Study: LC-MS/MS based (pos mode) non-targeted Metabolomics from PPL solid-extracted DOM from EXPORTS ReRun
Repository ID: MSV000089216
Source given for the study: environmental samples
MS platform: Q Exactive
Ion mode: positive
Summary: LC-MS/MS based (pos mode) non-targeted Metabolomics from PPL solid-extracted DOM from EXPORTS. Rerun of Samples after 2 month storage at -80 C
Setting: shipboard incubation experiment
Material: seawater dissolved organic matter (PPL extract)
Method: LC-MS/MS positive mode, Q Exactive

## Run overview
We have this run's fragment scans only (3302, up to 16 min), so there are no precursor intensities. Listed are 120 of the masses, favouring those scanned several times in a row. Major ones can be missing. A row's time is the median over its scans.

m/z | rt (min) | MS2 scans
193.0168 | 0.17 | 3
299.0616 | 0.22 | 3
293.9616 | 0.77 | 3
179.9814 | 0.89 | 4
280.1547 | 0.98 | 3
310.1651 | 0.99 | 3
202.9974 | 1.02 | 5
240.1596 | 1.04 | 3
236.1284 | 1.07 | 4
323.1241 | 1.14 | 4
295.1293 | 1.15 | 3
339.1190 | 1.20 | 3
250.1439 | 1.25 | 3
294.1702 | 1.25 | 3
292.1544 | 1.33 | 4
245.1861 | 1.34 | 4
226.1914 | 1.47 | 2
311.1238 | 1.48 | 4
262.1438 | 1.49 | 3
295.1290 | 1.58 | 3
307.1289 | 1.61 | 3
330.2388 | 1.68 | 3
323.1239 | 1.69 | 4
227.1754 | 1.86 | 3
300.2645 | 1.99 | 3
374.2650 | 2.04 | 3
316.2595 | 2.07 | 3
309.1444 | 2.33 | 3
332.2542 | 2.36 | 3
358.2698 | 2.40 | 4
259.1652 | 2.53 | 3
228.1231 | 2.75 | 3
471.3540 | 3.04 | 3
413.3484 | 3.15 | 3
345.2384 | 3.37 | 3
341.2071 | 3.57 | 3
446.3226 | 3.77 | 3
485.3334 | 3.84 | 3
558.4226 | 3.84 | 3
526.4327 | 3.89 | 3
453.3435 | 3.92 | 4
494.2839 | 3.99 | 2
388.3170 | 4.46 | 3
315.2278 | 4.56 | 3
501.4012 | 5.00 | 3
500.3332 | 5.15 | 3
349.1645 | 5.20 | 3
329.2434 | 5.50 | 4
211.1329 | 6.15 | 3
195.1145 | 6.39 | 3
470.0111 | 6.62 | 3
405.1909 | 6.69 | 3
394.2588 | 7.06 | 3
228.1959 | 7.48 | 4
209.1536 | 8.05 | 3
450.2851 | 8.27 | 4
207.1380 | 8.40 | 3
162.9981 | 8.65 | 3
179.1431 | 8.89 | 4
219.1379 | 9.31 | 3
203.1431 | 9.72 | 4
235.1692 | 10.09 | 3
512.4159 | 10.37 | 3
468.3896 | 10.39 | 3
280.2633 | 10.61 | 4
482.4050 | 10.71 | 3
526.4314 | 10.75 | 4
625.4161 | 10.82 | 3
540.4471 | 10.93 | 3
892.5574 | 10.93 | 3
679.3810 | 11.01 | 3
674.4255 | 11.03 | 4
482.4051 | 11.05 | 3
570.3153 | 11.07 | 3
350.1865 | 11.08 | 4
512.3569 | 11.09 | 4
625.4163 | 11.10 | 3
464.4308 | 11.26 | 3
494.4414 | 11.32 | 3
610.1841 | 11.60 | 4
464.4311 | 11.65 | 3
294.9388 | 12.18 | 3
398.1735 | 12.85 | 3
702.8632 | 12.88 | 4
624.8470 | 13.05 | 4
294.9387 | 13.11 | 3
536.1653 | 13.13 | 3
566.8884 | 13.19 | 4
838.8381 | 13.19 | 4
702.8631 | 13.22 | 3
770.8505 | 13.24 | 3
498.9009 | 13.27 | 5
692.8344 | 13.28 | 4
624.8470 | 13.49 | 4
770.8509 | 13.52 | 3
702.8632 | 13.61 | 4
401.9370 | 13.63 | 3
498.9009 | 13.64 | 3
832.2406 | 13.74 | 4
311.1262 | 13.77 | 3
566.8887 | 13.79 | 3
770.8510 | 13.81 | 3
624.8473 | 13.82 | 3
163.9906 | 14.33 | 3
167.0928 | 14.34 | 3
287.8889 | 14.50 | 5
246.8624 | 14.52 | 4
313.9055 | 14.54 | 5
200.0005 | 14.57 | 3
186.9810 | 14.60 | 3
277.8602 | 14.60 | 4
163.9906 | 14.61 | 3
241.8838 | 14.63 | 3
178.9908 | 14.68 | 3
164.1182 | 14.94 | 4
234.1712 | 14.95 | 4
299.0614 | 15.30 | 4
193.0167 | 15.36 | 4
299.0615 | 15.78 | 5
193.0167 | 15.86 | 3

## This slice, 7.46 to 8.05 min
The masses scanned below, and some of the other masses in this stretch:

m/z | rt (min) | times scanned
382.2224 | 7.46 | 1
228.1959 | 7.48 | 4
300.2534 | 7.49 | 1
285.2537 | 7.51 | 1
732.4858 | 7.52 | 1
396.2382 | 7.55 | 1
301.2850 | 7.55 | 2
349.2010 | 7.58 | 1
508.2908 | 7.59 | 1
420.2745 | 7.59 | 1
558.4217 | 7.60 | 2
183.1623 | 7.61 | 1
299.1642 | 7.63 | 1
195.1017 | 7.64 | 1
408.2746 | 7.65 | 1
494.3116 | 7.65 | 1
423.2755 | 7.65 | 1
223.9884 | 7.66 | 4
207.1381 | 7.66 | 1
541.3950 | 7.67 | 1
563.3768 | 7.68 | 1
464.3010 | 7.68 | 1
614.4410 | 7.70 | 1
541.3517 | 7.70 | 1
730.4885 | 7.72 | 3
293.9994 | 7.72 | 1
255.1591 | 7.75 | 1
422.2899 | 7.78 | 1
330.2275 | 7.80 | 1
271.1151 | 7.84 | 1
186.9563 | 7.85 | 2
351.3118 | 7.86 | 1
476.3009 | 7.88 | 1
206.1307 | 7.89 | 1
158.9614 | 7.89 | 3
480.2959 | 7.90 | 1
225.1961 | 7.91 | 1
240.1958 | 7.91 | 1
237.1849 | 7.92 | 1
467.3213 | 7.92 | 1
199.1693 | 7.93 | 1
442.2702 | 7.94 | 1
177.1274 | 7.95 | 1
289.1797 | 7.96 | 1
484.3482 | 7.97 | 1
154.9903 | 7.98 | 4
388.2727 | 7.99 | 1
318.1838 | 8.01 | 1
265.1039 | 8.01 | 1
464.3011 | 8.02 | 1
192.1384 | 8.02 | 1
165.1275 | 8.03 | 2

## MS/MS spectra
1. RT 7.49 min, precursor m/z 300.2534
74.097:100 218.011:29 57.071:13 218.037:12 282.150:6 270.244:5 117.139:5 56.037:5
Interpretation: The ion is C17H34NO3+. Confidence 0.98.
Assigned peaks: 57.071 C4H9+ | 74.097 C4H12N+ | 270.244 C16H32NO2+ (CH2O lost)

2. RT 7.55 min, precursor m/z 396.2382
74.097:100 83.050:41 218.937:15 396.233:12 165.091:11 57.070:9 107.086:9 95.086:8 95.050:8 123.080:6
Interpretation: Tentative composition C21H34NO6+. Confidence 0.75.
Assigned peaks: 57.070 C4H9+ | 74.097 C4H12N+ | 83.050 C5H7O+ | 95.050 C6H7O+ | 95.086 C7H11+ | 107.086 C8H11+ | 123.080 C8H11O+ | 165.091 C10H13O2+

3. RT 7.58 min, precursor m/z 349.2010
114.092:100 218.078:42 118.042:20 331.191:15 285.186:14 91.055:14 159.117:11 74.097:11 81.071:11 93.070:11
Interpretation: Tentative composition C20H29O5+. Much of the strong signal is not assigned to this ion.

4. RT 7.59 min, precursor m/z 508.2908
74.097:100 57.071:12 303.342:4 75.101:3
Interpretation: Tentative composition C27H42NO8+. A better scan would help confirm this. Confidence 0.80.
Assigned peaks: 57.071 C4H9+ | 74.097 C4H12N+

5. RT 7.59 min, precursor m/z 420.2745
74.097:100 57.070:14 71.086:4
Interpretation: Tentative formulas, best first: C24H38NO5+ 0.87. Assuming C24H38NO5+: assigned product ions: 74.097 C4H12N+, 71.086 C5H11+, 57.070 C4H9+.

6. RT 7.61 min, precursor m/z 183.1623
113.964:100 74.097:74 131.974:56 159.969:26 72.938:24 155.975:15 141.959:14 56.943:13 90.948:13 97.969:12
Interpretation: Small ions: 74.097 C4H12N+.

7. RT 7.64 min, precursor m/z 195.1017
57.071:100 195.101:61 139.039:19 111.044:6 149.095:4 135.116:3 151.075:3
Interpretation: Losses from the precursor: C4H8 to 139.039. Small ions: 139.039 C7H7O3+, 111.044 C6H7O2+.

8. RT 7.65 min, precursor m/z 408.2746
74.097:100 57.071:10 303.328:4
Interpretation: The ion is C23H38NO5+. A better scan would help confirm this. Confidence 0.90.
Possible structures for C23H34O5 [M+NH4]+ (probability): Mevastatin, CCC(C)C(=O)OC1CCC=C2C=CC(C)C(CCC3CC(O)CC(=O)O3)C21 (0.25) | other (0.75)
Assigned peaks: 57.071 C4H9+ | 74.097 C4H12N+

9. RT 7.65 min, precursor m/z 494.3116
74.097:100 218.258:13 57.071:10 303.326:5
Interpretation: Tentative composition C27H44NO7+. This ion alone may not settle the call. Confidence 0.81.
Assigned peaks: 57.071 C4H9+ | 74.097 C4H12N+

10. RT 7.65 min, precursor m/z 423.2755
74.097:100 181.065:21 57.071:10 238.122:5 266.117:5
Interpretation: Small ions: 74.097 C4H12N+. Tentative formulas, best first: C25H35N4O2+ 0.38.

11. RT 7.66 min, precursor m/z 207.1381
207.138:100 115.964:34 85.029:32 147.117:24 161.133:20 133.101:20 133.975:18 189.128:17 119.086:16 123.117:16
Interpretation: The ion is C13H19O2+. A better scan would help confirm this. Confidence 0.98.
Assigned peaks: 85.029 C4H5O2+ (C9H14 lost) | 119.086 C9H11+ (C4H8O2 lost) | 123.117 C9H15+ (C4H4O2 lost) | 133.101 C10H13+ (C3H6O2 lost) | 147.117 C11H15+ (C2H4O2 lost) | 161.133 C12H17+ (CH2O2 lost) | 189.128 C13H17O+ (H2O lost) | 207.138 precursor

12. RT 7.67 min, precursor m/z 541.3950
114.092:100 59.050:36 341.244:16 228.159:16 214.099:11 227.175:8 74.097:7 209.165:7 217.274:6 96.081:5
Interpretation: The ion is C27H57O10+. A better scan would help confirm this. Much of the strong signal is not assigned to this ion.

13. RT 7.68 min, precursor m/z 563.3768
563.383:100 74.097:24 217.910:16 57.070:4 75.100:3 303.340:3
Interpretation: Small ions: 74.097 C4H12N+, 57.070 C4H9+.

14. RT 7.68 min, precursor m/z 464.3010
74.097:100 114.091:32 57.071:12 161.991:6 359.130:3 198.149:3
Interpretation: Tentative composition C26H42NO6+. Confidence 0.63.
Assigned peaks: 57.071 C4H9+ | 74.097 C4H12N+ | 114.091 C6H12NO+

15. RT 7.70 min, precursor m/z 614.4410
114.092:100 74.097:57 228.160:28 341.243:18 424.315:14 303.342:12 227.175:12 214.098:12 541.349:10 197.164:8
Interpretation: Small ions: 114.092 C6H12NO+, 74.097 C4H12N+.

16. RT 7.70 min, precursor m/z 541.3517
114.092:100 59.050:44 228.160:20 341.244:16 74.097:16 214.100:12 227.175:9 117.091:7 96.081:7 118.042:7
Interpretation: Small ions: 117.091 C6H13O2+, 114.092 C6H12NO+, 96.081 C6H10N+, 74.097 C4H12N+.

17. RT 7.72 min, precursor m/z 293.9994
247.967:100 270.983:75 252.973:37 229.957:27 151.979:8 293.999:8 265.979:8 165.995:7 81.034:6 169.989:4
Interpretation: Reads as inorganic or metal-containing ion. Confidence 0.80.

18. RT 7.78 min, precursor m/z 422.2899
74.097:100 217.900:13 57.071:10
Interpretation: Tentative composition C24H40NO5+. A better scan would help confirm this. Confidence 0.77.
Assigned peaks: 57.071 C4H9+ | 74.097 C4H12N+

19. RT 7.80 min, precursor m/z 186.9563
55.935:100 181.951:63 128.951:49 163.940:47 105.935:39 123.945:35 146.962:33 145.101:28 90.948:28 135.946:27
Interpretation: Reads as inorganic or metal-containing ion. Confidence 0.80.

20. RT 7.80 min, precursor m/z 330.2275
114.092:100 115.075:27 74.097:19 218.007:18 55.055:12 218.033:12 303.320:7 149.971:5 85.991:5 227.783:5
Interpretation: The ion is C17H32NO5+. Confidence 0.98.
Assigned peaks: 55.055 C4H7+ | 74.097 C4H12N+ | 114.092 C6H12NO+ | 115.075 C6H11O2+

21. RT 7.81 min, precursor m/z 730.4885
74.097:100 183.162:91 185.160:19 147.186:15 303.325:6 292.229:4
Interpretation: Small ions: 74.097 C4H12N+. Tentative formulas, best first: C42H68NO9+ 0.55. If right, neutral C42H67NO9, [M+H]+.

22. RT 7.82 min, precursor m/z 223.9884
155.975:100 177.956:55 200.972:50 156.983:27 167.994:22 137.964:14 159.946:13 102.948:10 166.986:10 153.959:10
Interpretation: Reads as inorganic or metal-containing ion. Confidence 0.80.

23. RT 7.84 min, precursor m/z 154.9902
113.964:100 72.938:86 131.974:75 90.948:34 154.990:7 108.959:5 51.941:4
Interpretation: Reads as inorganic or metal-containing ion. Confidence 0.80.

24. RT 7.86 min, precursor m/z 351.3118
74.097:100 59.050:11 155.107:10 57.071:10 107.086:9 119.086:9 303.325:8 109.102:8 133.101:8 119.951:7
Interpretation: Small ions: 119.086 C9H11+, 107.086 C8H11+, 74.097 C4H12N+. Tentative formulas, best first: C20H39N4O+ 0.24.

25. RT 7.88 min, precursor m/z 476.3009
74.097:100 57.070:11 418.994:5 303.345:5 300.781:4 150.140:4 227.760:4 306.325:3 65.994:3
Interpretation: Tentative composition C27H42NO6+. A better scan would help confirm this. Confidence 0.73.
Assigned peaks: 57.070 C4H9+ | 74.097 C4H12N+

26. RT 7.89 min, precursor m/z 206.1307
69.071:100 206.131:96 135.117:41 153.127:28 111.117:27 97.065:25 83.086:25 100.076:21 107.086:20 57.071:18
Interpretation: Small ions: 135.117 C10H15+, 111.117 C8H15+, 107.086 C8H11+, 100.076 C5H10NO+, 97.065 C6H9O+, 83.086 C6H11+.

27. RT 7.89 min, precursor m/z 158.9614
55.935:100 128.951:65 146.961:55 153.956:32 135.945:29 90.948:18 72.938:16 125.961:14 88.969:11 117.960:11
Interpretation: Reads as salt cluster ion. Confidence 0.80.

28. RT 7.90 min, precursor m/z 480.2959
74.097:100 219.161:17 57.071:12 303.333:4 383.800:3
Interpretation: Tentative composition C26H42NO7+. A better scan would help confirm this. Confidence 0.70.
Assigned peaks: 57.071 C4H9+ | 74.097 C4H12N+

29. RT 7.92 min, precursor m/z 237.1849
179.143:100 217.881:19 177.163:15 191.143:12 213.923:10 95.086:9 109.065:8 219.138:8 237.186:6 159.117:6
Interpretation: Ion C15H25O2+, likely [M+H]+ of C15H24O2; structure open. Confidence 0.85.
Assigned peaks: 95.086 C7H11+ (C8H14O2 lost) | 109.065 C7H9O+ (C8H16O lost) | 159.117 C12H15+ | 177.163 C13H21+ (C2H4O2 lost) | 179.143 C12H19O+ (C3H6O lost) | 191.143 C13H19O+ (C2H6O lost) | 237.186 precursor

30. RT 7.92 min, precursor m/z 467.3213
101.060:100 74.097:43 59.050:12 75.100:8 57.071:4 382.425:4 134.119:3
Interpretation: Small ions: 101.060 C5H9O2+, 74.097 C4H12N+.

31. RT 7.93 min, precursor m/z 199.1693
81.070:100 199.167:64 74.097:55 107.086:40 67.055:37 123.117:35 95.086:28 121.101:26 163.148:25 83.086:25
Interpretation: Losses from the precursor: 2 H2O to 163.148. Small ions: 123.117 C9H15+, 95.086 C7H11+, 83.086 C6H11+, 81.070 C6H9+, 67.055 C5H7+.

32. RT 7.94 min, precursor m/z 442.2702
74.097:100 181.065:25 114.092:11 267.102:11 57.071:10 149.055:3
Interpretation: Small ions: 114.092 C6H12NO+, 74.097 C4H12N+.

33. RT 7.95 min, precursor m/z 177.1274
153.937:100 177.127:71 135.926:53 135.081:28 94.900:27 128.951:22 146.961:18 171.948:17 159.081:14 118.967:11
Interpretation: Ion C12H17O+, likely [M+H]+ of C12H16O; structure open. Much of the strong signal is not assigned to this ion.

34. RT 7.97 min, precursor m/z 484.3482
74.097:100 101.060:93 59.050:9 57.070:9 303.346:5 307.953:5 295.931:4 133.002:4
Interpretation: Tentative formulas, best first: C23H50NO9+ 0.53. Assuming C23H50NO9+: assigned ions: 101.060 C5H9O2+, 59.050 C3H7O+, 57.070 C4H9+.

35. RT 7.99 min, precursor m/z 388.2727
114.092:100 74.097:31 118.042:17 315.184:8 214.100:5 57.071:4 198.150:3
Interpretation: Small ions: 114.092 C6H12NO+, 74.097 C4H12N+.

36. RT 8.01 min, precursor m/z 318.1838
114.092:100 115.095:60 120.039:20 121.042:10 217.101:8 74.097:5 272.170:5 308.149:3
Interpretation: Small ions: 114.092 C6H12NO+, 74.097 C4H12N+.

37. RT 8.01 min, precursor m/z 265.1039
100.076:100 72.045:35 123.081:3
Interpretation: Small ions: 100.076 C5H10NO+, 72.045 C3H6NO+. Tentative formulas, best first: C10H21N2O2S2+ 0.31.

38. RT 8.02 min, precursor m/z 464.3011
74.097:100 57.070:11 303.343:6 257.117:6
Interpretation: Tentative composition C26H42NO6+. A better scan would help confirm this. Confidence 0.78.
Assigned peaks: 57.070 C4H9+ | 74.097 C4H12N+

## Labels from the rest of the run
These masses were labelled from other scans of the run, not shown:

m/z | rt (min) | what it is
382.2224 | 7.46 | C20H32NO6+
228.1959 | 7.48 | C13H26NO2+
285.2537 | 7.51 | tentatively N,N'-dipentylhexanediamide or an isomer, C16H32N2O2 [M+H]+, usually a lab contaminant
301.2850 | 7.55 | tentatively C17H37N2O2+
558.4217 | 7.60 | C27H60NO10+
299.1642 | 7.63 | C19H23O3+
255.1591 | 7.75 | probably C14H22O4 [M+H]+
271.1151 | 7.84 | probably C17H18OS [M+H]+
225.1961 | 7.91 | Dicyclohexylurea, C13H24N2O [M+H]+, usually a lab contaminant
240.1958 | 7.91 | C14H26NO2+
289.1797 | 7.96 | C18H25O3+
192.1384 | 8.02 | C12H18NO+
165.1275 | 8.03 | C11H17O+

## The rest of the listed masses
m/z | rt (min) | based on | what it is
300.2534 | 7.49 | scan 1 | C17H34NO3+
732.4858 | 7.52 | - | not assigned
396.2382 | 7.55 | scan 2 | tentatively C21H34NO6+
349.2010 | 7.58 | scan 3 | tentatively C20H29O5+ (the spectrum may be mixed)
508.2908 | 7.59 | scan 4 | tentatively C27H42NO8+
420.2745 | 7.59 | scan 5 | not assigned
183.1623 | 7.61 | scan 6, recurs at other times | not assigned (perhaps background, or a peak's tail)
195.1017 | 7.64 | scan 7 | not assigned
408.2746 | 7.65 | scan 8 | probably C23H38NO5+
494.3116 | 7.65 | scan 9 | tentatively C27H44NO7+
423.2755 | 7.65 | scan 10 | not assigned
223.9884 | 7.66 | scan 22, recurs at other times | probably an inorganic or metal-containing ion (perhaps background, or a peak's tail)
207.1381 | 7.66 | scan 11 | probably C13H19O2+
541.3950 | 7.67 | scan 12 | probably C27H57O10+ (the spectrum may be mixed)
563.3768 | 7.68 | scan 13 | not assigned
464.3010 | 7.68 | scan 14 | tentatively C26H42NO6+
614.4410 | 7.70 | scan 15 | not assigned
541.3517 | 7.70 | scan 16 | not assigned
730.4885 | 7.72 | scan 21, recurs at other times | not assigned (perhaps background, or a peak's tail)
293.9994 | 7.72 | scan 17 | probably an inorganic or metal-containing ion
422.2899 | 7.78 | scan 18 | tentatively C24H40NO5+
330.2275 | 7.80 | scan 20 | C17H32NO5+
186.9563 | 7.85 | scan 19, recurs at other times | probably an inorganic or metal-containing ion (perhaps background, or a peak's tail)
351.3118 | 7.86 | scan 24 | not assigned
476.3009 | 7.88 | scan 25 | tentatively C27H42NO6+
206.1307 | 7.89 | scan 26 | not assigned
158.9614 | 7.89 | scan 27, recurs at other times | probably a salt cluster ion (perhaps background, or a peak's tail)
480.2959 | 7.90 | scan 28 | tentatively C26H42NO7+
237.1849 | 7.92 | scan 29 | probably C15H24O2 [M+H]+
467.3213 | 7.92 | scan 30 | not assigned
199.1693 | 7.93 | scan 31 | not assigned
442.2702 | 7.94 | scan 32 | not assigned
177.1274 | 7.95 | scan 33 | probably C12H16O [M+H]+ (the spectrum may be mixed)
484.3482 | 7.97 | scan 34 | not assigned
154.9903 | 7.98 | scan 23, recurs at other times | probably an inorganic or metal-containing ion (perhaps background, or a peak's tail)
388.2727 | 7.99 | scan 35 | not assigned
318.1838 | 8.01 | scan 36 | not assigned
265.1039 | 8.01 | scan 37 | not assigned
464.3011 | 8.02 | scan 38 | tentatively C26H42NO6+